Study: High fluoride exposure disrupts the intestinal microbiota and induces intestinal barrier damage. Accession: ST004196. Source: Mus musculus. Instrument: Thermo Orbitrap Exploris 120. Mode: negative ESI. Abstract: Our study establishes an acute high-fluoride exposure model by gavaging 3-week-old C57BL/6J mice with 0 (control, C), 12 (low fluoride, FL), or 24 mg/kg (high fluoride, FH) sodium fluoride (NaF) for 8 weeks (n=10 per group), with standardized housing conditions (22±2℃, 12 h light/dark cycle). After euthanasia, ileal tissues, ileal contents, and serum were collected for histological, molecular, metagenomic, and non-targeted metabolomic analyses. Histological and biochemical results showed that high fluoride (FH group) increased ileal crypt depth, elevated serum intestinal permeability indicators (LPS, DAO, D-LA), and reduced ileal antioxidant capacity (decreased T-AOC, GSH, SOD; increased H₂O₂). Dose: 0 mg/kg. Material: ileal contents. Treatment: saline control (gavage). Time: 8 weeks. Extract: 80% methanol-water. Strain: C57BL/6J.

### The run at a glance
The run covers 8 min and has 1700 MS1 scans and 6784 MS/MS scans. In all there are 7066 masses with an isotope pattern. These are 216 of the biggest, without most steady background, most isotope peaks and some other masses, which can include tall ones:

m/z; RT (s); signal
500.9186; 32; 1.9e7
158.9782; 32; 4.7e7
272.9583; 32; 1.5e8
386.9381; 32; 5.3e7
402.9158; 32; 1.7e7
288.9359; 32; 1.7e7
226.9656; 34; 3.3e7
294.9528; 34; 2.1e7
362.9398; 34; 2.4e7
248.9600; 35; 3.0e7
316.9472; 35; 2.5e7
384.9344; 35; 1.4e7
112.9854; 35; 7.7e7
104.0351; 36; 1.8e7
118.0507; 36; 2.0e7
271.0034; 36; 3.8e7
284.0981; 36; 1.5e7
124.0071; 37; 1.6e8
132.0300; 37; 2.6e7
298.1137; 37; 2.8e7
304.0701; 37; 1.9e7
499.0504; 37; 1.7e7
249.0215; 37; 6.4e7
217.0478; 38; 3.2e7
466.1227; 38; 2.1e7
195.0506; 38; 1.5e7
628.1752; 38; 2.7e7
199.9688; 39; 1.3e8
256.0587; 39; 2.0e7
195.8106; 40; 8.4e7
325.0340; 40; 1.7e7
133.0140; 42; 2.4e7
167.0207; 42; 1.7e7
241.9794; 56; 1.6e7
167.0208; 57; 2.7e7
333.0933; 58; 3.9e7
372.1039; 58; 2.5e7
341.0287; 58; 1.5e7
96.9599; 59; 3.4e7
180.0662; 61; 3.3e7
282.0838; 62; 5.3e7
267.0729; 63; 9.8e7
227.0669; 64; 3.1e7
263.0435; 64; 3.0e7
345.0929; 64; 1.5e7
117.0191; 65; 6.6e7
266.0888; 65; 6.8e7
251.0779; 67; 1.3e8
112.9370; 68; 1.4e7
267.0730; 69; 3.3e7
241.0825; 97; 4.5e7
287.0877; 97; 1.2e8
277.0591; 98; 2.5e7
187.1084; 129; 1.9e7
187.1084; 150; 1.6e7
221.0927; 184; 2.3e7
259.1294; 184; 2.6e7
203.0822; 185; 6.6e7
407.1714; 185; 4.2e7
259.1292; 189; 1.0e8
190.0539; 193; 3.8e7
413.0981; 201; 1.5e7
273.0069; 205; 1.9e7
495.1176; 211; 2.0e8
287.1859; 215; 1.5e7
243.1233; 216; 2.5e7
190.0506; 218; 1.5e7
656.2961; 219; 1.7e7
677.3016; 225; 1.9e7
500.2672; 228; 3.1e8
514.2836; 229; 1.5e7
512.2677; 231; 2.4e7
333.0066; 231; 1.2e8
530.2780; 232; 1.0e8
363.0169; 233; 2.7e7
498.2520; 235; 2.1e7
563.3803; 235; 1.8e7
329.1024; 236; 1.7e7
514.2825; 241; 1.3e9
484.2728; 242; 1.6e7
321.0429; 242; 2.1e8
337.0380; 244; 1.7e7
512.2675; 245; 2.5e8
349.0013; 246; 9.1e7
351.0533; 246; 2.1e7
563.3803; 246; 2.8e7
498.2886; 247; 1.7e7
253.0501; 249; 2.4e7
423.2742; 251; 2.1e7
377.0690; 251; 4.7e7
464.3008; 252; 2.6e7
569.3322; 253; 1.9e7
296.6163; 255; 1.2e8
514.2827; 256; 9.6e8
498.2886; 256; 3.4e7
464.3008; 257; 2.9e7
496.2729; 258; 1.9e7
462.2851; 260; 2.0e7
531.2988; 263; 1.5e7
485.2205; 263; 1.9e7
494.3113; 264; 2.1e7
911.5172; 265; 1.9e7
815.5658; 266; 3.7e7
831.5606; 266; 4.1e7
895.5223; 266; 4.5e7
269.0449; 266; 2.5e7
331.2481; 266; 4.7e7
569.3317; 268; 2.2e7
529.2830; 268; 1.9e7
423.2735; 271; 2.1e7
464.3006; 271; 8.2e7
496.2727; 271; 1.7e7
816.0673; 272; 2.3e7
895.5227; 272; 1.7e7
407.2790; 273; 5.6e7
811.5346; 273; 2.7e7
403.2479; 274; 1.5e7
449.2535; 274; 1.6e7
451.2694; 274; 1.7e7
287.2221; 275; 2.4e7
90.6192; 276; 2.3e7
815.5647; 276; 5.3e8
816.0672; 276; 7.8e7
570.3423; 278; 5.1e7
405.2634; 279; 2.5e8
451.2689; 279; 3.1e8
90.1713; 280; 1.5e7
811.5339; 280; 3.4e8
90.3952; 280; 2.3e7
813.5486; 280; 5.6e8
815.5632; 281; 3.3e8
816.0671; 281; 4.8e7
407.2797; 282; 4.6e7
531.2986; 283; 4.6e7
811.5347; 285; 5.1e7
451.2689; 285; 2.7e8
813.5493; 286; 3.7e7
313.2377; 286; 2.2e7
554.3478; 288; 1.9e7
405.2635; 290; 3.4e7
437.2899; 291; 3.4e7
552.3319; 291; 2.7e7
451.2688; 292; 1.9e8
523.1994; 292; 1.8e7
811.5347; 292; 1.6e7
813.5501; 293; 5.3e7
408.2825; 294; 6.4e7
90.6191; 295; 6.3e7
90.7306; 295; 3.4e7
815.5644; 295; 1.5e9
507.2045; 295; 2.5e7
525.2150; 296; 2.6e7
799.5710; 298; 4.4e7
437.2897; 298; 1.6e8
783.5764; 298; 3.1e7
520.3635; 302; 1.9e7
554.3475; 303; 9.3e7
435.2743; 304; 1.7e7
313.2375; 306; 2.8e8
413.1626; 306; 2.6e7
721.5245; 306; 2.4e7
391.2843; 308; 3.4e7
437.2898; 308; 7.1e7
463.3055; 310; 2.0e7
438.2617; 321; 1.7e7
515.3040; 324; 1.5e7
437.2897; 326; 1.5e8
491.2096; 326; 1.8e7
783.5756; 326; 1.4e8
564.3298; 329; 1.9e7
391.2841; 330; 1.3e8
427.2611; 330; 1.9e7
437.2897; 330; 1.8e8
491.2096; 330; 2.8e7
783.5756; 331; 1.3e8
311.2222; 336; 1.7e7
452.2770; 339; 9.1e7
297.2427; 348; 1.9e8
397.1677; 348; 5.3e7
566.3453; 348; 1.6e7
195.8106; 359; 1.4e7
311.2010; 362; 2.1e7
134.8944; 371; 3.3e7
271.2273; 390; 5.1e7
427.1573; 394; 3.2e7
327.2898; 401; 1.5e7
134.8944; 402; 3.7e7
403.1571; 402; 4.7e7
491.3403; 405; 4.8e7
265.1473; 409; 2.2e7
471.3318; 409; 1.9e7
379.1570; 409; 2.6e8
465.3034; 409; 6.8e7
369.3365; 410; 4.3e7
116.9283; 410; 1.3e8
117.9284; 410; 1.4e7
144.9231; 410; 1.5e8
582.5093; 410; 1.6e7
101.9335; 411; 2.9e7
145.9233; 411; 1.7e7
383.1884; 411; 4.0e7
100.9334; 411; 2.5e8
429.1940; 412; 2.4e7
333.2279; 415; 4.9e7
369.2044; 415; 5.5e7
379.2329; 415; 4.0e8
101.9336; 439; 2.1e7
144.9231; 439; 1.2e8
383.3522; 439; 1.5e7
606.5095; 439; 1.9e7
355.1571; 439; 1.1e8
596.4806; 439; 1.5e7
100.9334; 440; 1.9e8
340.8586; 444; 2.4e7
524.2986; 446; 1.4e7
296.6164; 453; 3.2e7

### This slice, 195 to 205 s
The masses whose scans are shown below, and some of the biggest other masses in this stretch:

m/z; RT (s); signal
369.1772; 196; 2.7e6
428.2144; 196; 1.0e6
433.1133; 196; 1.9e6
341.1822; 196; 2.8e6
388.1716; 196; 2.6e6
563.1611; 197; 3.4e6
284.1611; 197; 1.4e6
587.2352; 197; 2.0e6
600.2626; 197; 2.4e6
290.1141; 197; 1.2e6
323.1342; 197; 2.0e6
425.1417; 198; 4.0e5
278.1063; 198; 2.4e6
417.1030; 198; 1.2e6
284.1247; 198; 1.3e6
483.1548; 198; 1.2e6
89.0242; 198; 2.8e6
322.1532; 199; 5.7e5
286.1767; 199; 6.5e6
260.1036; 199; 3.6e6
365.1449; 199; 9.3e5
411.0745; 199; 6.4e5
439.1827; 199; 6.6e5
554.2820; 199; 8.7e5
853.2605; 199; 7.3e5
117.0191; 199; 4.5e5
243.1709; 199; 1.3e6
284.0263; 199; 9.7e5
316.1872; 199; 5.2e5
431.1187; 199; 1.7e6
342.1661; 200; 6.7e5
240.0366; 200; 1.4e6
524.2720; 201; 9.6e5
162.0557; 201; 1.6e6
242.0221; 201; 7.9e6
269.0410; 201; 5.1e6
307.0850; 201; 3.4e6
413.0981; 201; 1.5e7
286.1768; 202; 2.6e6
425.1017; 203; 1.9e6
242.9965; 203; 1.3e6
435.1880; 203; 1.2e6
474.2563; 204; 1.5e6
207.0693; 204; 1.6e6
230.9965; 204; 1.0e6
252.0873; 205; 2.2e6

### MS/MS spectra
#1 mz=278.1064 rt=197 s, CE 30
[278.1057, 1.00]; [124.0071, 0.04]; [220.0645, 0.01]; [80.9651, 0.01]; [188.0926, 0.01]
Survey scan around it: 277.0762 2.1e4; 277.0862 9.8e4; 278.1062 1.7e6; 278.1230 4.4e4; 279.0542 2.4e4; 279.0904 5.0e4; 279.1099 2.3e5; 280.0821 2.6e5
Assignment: Ion C11H20NO5S-, likely [M-H]- of C11H21NO5S; structure open. Likely class: Fatty Acyls.
Fragment ions:
  m/z 80.9651 HO3S-
  m/z 124.0071 C2H6NO3S-
  m/z 188.0926 C8H14NO4- (C3H6OS lost)
  m/z 220.0645 C8H14NO4S- (C3H6O lost)
  m/z 278.1057 C11H20NO5S- precursor

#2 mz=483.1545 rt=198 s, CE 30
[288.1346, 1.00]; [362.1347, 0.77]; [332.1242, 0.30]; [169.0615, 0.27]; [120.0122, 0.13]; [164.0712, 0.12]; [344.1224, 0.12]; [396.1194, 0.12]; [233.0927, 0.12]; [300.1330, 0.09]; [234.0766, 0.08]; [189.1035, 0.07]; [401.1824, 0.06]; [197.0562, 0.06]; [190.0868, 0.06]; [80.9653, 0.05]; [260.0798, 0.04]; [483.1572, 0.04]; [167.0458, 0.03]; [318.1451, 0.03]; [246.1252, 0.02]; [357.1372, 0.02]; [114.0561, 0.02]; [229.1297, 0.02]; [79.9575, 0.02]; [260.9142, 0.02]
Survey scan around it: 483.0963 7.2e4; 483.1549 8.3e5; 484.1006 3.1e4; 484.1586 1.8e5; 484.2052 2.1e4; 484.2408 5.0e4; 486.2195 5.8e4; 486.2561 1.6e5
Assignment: Candidate ion formulas, none certain: C26H25F2N2O3S-, score 0.61; C20H27N4O8S-, score 0.39. Top candidate: [M-H]- of C26H26F2N2O3S. If C26H25F2N2O3S-: fragments: 401.1824 C26H23F2N2-, 396.1194 C26H16F2NO-, 362.1347 C23H18F2NO-, 332.1242 C22H16F2N-, 234.0766 C10H14F2NOS-, 197.0562 C6H11F2N2OS-, 190.0868 C11H12NO2-, 164.0712 C9H10NO2-, 120.0122 C3H6NO2S-, 80.9653 HO3S-.

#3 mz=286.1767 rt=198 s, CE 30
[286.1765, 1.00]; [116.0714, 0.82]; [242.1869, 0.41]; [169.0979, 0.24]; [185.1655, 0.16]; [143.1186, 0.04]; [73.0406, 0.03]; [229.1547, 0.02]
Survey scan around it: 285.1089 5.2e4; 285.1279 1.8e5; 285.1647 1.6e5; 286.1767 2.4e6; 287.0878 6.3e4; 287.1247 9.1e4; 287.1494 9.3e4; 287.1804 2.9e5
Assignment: The ion is C13H24N3O4-. Likely class: Polypeptides.
Fragment ions:
  m/z 116.0714 C5H10NO2-
  m/z 143.1186 C7H15N2O-
  m/z 169.0979 C8H13N2O2-
  m/z 185.1655 C10H21N2O-
  m/z 242.1869 C12H24N3O2- (CO2 lost)
  m/z 286.1765 C13H24N3O4- precursor

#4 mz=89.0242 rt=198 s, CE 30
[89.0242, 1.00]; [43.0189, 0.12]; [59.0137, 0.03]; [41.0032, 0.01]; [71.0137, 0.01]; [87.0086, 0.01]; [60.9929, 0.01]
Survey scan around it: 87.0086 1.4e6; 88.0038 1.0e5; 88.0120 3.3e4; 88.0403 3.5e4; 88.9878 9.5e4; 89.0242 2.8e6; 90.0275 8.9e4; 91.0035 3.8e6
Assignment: The ion is C3H5O3-. May be an in-source fragment.
Fragment ions:
  m/z 41.0032 C2HO- (CH4O2 lost)
  m/z 43.0189 C2H3O- (CH2O2 lost)
  m/z 59.0137 C2H3O2- (CH2O lost)
  m/z 60.9929 CHO3- (C2H4 lost)
  m/z 71.0137 C3H3O2- (H2O lost)
  m/z 89.0242 C3H5O3- precursor

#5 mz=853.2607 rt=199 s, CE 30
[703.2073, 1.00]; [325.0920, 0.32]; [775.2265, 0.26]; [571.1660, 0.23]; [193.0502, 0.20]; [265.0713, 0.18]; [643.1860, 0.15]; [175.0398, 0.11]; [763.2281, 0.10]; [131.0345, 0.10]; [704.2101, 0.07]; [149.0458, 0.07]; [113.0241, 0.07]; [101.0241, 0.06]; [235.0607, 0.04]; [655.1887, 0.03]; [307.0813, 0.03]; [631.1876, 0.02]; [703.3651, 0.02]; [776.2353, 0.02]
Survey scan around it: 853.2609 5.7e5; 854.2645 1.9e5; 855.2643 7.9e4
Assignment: Unknown.

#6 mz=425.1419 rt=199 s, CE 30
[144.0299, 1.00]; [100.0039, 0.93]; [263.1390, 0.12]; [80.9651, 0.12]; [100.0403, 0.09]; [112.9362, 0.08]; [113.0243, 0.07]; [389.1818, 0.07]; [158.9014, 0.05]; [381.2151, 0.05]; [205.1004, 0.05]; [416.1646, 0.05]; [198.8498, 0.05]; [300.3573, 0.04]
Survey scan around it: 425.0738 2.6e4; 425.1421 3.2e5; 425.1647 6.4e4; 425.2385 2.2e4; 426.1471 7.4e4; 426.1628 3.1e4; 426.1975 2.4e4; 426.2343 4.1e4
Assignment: The ion is C18H26NaO10-. Another ion of the same compound would help confirm this. Some main peaks are unassigned, so the spectrum may be mixed.

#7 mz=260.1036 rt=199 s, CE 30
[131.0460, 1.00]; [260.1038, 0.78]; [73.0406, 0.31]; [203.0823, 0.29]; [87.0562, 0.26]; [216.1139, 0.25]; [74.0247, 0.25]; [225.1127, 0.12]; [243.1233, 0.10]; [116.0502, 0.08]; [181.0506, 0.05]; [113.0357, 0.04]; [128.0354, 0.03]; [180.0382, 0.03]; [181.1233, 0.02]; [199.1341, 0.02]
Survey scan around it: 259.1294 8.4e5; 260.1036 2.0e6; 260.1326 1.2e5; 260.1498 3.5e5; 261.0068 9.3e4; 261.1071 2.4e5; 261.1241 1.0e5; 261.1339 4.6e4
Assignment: The ion is C13H14N3O3-. Likely class: Carboxylic acids and derivatives.
Fragment ions:
  m/z 73.0406 C2H5N2O-
  m/z 74.0247 C2H4NO2-
  m/z 87.0562 C3H7N2O-
  m/z 116.0502 C8H6N-
  m/z 131.0460 C4H7N2O3-
  m/z 203.0823 C11H11N2O2- (C2H3NO lost)
  m/z 216.1139 C12H14N3O- (CO2 lost)
  m/z 260.1038 C13H14N3O3- precursor

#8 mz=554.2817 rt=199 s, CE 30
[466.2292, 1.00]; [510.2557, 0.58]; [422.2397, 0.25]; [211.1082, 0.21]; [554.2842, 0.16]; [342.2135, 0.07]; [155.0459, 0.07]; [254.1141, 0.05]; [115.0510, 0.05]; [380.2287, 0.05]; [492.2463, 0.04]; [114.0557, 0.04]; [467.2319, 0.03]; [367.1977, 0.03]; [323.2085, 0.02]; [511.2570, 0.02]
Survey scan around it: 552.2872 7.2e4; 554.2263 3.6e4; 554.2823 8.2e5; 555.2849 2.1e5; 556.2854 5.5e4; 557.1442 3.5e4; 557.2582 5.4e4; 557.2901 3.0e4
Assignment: Ion C25H40N5O9-, likely [M-H]- of C25H41N5O9; structure open. Likely class: Polypeptides.
Fragment ions:
  m/z 115.0510 C4H7N2O2-
  m/z 155.0459 C6H7N2O3-
  m/z 211.1082 C10H15N2O3-
  m/z 254.1141 C11H16N3O4-
  m/z 422.2397 C20H32N5O5-
  m/z 466.2292 C21H32N5O7- (C4H8O2 lost)
  m/z 510.2557 C23H36N5O8- (C2H4O lost)
  m/z 554.2842 C25H40N5O9- precursor
Possible structures for C25H41N5O9 [M-H]- (probability):
  CC(=O)NC(C(=O)NC(C(=O)NC(C(=O)N1CCCC1C(=O)N1CCCC1C(=O)O)C(C)C)C(C)O)C(C)O (in silico): 20%
  none of these: 80%

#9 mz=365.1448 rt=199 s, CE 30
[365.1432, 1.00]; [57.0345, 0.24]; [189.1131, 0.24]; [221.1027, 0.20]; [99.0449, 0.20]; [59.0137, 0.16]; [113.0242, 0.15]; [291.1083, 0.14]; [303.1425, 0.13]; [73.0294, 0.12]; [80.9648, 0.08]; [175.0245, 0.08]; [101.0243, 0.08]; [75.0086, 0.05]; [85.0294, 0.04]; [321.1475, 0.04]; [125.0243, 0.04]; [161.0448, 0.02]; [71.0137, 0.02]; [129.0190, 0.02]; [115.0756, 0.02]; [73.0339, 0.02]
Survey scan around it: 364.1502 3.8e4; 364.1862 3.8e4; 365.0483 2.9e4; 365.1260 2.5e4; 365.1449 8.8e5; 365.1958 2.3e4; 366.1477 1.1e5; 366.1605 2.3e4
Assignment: The ion is C15H25O10-. Likely class: Saccharolipids.
Fragment ions:
  m/z 57.0345 C3H5O-
  m/z 59.0137 C2H3O2-
  m/z 71.0137 C3H3O2-
  m/z 73.0294 C3H5O2-
  m/z 75.0086 C2H3O3-
  m/z 85.0294 C4H5O2-
  m/z 99.0449 C5H7O2-
  m/z 101.0243 C4H5O3-
  m/z 113.0242 C5H5O3-
  m/z 115.0756 C6H11O2-
  m/z 125.0243 C6H5O3-
  m/z 129.0190 C5H5O4-
  m/z 161.0448 C6H9O5-
  m/z 175.0245 C6H7O6-
  m/z 189.1131 C9H17O4-
  m/z 221.1027 C9H17O6-
  m/z 291.1083 C12H19O8- (C3H6O2 lost)
  m/z 365.1432 C15H25O10- precursor

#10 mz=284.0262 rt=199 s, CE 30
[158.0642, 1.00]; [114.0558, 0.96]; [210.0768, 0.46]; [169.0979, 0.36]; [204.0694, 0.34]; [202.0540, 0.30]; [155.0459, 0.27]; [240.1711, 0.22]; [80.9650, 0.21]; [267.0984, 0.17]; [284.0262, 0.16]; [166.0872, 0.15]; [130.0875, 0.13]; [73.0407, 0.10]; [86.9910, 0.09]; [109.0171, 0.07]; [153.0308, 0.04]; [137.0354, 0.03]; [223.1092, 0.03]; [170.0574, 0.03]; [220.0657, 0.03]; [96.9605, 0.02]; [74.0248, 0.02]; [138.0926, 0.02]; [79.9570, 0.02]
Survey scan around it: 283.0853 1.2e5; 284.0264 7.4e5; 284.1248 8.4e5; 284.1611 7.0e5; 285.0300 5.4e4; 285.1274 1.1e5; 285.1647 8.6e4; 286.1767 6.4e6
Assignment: Ion formula probably C8H14NO6S2-. A better scan would help confirm this. The spectrum may be mixed.
Fragment ions:
  m/z 80.9650 HO3S-
  m/z 86.9910 C3H3OS-
  m/z 114.0558 C5H8NO2-
  m/z 130.0875 C6H12NO2-
  m/z 158.0642 C7H12NOS-
  m/z 202.0540 C8H12NO3S- (H2O3S lost)
  m/z 204.0694 C8H14NO3S- (SO3 lost)
  m/z 284.0262 C8H14NO6S2- precursor
Possible structures for C8H15NO6S2 [M-H]- (probability):
  3-methyl-2-[(2-sulfosulfanylacetyl)amino]pentanoic acid, CCC(C)C(NC(=O)CSS(=O)(=O)O)C(=O)O: 17%
  none of these: 83%

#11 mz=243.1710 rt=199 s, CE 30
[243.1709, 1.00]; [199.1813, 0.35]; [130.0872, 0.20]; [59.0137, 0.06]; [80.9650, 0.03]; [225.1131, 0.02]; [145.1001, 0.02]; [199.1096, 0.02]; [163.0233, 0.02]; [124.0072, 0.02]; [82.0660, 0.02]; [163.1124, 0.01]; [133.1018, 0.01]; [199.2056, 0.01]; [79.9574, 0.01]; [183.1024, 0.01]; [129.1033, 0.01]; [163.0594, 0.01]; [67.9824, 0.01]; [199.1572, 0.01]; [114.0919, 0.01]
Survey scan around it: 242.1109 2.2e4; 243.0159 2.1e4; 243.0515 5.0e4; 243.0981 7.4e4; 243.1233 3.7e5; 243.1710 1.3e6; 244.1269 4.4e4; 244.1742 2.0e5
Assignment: [M-H]- of C12H24N2O3; a weak lead is Leucylleucine, CC(C)CC(N)C(=O)NC(CC(C)C)C(=O)O or something close to it. Likely class: Carboxylic acids and derivatives.
Fragment ions:
  m/z 59.0137 C2H3O2-
  m/z 82.0660 C5H8N-
  m/z 130.0872 C6H12NO2-
  m/z 163.1124 C11H15O-
  m/z 199.1813 C11H23N2O- (CO2 lost)
  m/z 243.1709 C12H23N2O3- precursor
Possible structures for C12H24N2O3 [M-H]- (probability):
  Leucylleucine, CC(C)CC(N)C(=O)NC(CC(C)C)C(=O)O: 16%
  H-Leu-Ile-OH, CCC(C)C(NC(=O)C(N)CC(C)C)C(=O)O: 7%
  H-Ile-Leu-OH, CCC(C)C(N)C(=O)NC(CC(C)C)C(=O)O: 4%
  Isoleucylisoleucine, CCC(C)C(N)C(=O)NC(C(=O)O)C(C)CC: 4%
  none of these: 69%

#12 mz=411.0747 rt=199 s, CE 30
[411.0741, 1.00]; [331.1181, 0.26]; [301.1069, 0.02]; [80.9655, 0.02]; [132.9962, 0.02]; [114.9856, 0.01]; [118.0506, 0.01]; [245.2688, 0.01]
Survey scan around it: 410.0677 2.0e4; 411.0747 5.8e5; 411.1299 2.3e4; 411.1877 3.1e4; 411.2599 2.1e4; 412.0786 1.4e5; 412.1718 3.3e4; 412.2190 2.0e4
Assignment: Ion C18H19O9S-, likely [M-H]- of C18H20O9S; structure open.
Fragment ions:
  m/z 80.9655 HO3S-
  m/z 114.9856 C4H3O2S-
  m/z 132.9962 C4H5O3S-
  m/z 301.1069 C17H17O5-
  m/z 331.1181 C18H19O6- (SO3 lost)
  m/z 411.0741 C18H19O9S- precursor

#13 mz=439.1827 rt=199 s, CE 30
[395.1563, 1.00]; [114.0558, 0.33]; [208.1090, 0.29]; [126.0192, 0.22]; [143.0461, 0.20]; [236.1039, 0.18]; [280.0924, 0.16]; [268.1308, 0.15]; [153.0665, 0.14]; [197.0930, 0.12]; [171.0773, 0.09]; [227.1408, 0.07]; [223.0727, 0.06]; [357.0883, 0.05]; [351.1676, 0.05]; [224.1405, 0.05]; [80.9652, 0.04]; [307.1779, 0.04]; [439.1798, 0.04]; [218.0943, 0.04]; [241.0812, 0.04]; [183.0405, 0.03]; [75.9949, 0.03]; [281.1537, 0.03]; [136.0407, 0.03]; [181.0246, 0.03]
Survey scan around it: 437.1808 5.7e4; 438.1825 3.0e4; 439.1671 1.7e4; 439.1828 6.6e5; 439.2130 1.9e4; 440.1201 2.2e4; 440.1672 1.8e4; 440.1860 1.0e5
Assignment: Ion formula probably C19H27N4O8-. Another ion of the same compound would help confirm this.
Fragment ions:
  m/z 114.0558 C5H8NO2-
  m/z 126.0192 C5H4NO3-
  m/z 143.0461 C5H7N2O3-
  m/z 153.0665 C7H9N2O2-
  m/z 171.0773 C7H11N2O3-
  m/z 197.0930 C9H13N2O3-
  m/z 208.1090 C10H14N3O2-
  m/z 223.0727 C10H11N2O4-
  m/z 224.1405 C11H18N3O2-
  m/z 236.1039 C11H14N3O3-
  m/z 268.1308 C14H20O5-•
  m/z 280.0924 C12H14N3O5-
  m/z 351.1676 C16H23N4O5- (C3H4O3 lost)
  m/z 395.1563 C17H23N4O7- (C2H4O lost)
  m/z 439.1798 C19H27N4O8- precursor

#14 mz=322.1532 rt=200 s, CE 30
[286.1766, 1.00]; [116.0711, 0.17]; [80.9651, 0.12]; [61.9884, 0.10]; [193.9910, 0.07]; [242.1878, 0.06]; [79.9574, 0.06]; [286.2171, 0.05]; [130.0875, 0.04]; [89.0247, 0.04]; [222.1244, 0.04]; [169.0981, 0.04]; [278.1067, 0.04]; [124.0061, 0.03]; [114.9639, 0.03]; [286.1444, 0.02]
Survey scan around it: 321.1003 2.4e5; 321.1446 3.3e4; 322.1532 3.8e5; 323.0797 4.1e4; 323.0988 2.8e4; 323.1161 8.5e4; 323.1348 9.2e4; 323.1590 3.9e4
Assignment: Ion C13H25ClN3O4-, likely [M+Cl]- of C13H25N3O4; structure open.
Fragment ions:
  m/z 89.0247 C3H5O3-
  m/z 116.0711 C5H10NO2-
  m/z 130.0875 C6H12NO2-
  m/z 222.1244 C11H16N3O2-
  m/z 242.1878 C12H24N3O2- (CHClO2 lost)
  m/z 286.1766 C13H24N3O4- (HCl lost)
Possible structures for C13H25N3O4 [M+Cl]- (probability):
  Ile-Gly-Val, CCC(C)C(N)C(=O)NCC(=O)NC(C(=O)O)C(C)C: 11%
  Leu-Gly-Val, CC(C)CC(N)C(=O)NCC(=O)NC(C(=O)O)C(C)C: 10%
  none of these: 79%

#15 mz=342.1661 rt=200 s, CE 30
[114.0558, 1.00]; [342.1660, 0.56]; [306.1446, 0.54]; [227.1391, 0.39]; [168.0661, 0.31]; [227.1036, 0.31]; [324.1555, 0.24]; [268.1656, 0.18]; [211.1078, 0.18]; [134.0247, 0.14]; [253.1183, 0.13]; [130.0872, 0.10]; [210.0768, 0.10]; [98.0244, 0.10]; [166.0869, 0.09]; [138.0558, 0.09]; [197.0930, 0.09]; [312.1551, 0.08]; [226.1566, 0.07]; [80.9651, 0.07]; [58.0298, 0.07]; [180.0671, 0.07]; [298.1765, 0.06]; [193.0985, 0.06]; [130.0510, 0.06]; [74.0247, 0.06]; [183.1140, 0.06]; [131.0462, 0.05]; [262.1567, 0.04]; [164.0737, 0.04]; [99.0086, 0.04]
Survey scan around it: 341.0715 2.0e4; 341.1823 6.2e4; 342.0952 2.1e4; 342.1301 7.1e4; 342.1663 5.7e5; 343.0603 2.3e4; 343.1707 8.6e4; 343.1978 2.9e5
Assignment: Ion C15H24N3O6-, likely [M-H]- of C15H25N3O6; structure open. Likely class: Carboxylic acids and derivatives.
Fragment ions:
  m/z 58.0298 C2H4NO-
  m/z 74.0247 C2H4NO2-
  m/z 98.0244 C4H4NO2-
  m/z 114.0558 C5H8NO2-
  m/z 130.0510 C5H8NO3-
  m/z 130.0872 C6H12NO2-
  m/z 131.0462 C4H7N2O3-
  m/z 134.0247 C7H4NO2-
  m/z 138.0558 C7H8NO2-
  m/z 166.0869 C9H12NO2-
  m/z 168.0661 C8H10NO3-
  m/z 180.0671 C9H10NO3-
  m/z 183.1140 C9H15N2O2-
  m/z 193.0985 C10H13N2O2-
  m/z 197.0930 C9H13N2O3-
  m/z 210.0768 C10H12NO4-
  m/z 211.1078 C10H15N2O3-
  m/z 226.1566 C11H20N3O2-
  m/z 227.1036 C10H15N2O4-
  m/z 227.1391 C11H19N2O3-
  m/z 253.1183 C12H17N2O4- (C3H7NO2 lost)
  m/z 268.1656 C13H22N3O3- (C2H2O3 lost)
  m/z 298.1765 C14H24N3O4- (CO2 lost)
  m/z 306.1446 C15H20N3O4- (2 H2O lost)
  m/z 312.1551 C14H22N3O5- (CH2O lost)
  m/z 324.1555 C15H22N3O5- (H2O lost)
  m/z 342.1660 C15H24N3O6- precursor

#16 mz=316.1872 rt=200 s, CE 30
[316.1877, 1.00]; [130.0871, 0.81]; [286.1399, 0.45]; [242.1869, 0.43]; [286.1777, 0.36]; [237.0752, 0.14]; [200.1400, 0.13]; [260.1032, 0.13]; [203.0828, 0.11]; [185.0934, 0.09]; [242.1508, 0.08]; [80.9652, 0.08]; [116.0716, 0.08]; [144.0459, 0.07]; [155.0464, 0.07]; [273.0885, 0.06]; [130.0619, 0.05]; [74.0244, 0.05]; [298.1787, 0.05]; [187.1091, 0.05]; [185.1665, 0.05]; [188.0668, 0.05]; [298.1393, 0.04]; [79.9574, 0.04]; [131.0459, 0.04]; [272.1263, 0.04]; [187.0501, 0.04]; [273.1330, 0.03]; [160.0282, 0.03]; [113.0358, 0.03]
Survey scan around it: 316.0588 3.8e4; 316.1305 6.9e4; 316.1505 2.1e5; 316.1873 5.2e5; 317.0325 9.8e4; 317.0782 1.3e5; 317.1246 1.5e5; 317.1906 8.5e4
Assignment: The ion is C14H26N3O5-. Likely class: Carboxylic acids and derivatives.
Fragment ions:
  m/z 74.0244 C2H4NO2-
  m/z 116.0716 C5H10NO2-
  m/z 130.0619 C4H8N3O2-
  m/z 130.0871 C6H12NO2-
  m/z 131.0459 C4H7N2O3-
  m/z 144.0459 C9H6NO-
  m/z 155.0464 C6H7N2O3-
  m/z 185.0934 C8H13N2O3-
  m/z 185.1665 C10H21N2O-
  m/z 187.1091 C8H15N2O3-
  m/z 188.0668 C6H10N3O4-
  m/z 200.1400 C9H18N3O2-
  m/z 203.0828 C11H11N2O2-
  m/z 242.1508 C11H20N3O3- (C3H6O2 lost)
  m/z 242.1869 C12H24N3O2- (C2H2O3 lost)
  m/z 286.1399 C12H20N3O5- (C2H6 lost)
  m/z 316.1877 C14H26N3O5- precursor

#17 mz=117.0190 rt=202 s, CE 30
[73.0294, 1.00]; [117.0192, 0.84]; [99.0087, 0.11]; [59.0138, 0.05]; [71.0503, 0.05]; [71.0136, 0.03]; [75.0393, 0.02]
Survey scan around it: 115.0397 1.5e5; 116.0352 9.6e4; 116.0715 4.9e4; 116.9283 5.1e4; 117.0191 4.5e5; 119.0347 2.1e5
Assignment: The ion is C4H5O4-.
Fragment ions:
  m/z 59.0138 C2H3O2- (C2H2O2 lost)
  m/z 73.0294 C3H5O2- (CO2 lost)
  m/z 99.0087 C4H3O3- (H2O lost)
  m/z 117.0192 C4H5O4- precursor

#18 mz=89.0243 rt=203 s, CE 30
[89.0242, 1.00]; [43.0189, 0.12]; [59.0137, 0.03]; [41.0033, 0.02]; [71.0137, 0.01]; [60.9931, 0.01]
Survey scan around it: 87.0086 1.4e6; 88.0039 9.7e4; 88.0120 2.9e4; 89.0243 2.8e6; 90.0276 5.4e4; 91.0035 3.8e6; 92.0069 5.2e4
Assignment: The ion is C3H5O3-. May be an in-source fragment.
Fragment ions:
  m/z 41.0033 C2HO- (CH4O2 lost)
  m/z 43.0189 C2H3O- (CH2O2 lost)
  m/z 59.0137 C2H3O2- (CH2O lost)
  m/z 60.9931 CHO3- (C2H4 lost)
  m/z 71.0137 C3H3O2- (H2O lost)
  m/z 89.0242 C3H5O3- precursor

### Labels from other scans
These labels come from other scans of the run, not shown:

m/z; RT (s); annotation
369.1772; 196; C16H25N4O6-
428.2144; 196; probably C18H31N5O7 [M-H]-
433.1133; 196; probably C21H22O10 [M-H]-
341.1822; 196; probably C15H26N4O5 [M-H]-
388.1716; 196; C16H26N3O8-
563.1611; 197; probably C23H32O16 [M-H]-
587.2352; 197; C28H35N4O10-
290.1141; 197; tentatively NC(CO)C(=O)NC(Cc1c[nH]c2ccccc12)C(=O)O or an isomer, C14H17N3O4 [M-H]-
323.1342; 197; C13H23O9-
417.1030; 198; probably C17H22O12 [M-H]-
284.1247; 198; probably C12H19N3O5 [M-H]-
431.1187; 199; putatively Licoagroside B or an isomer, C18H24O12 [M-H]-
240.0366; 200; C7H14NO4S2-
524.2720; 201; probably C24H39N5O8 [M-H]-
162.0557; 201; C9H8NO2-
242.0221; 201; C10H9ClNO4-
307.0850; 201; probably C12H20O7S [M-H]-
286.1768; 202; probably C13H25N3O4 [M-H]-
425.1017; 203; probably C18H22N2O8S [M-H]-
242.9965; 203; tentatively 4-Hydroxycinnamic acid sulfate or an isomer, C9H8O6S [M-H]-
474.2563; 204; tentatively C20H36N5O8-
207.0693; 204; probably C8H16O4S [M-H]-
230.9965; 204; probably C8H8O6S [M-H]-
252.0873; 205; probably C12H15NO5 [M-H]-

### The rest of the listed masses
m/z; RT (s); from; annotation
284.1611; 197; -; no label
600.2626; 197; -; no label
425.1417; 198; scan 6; probably C18H26NaO10- (the spectrum may be mixed)
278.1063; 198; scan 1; probably C11H21NO5S [M-H]-
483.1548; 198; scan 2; no label
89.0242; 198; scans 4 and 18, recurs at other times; C3H5O3- (perhaps background, or a peak's tail)
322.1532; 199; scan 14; probably C13H25N3O4 [M+Cl]-
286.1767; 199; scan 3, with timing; probably [M-H]- of the molecule that gives 322.1532 (C13H25N3O4)
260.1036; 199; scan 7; C13H14N3O3-
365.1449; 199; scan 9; C15H25O10-
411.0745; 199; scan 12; probably C18H20O9S [M-H]-
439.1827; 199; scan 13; tentatively C19H27N4O8-
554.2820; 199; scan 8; probably C25H41N5O9 [M-H]-
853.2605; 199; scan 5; no label
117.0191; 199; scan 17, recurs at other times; C4H5O4- (perhaps background, or a peak's tail)
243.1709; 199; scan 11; tentatively Leucylleucine or an isomer, C12H24N2O3 [M-H]-
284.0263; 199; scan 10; tentatively C8H14NO6S2- (the spectrum may be mixed)
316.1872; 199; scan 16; C14H26N3O5-
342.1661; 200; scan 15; probably C15H25N3O6 [M-H]-
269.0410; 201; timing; probably [M+NO3]- of the molecule that gives 242.0221 (C10H9NO4)
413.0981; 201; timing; probably [2M-H]- of the molecule that gives 242.0221 (C10H9NO4)
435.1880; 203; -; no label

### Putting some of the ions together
- At 199 s, 2 masses probably come from one molecule, C13H25N3O4: 322.1532 [M+Cl]- and 286.1767 [M-H]-.
- At 201 s, 3 masses probably come from one molecule, C10H9NO4: 242.0221 [M+Cl]-, 269.0410 [M+NO3]- and 413.0981 [2M-H]-.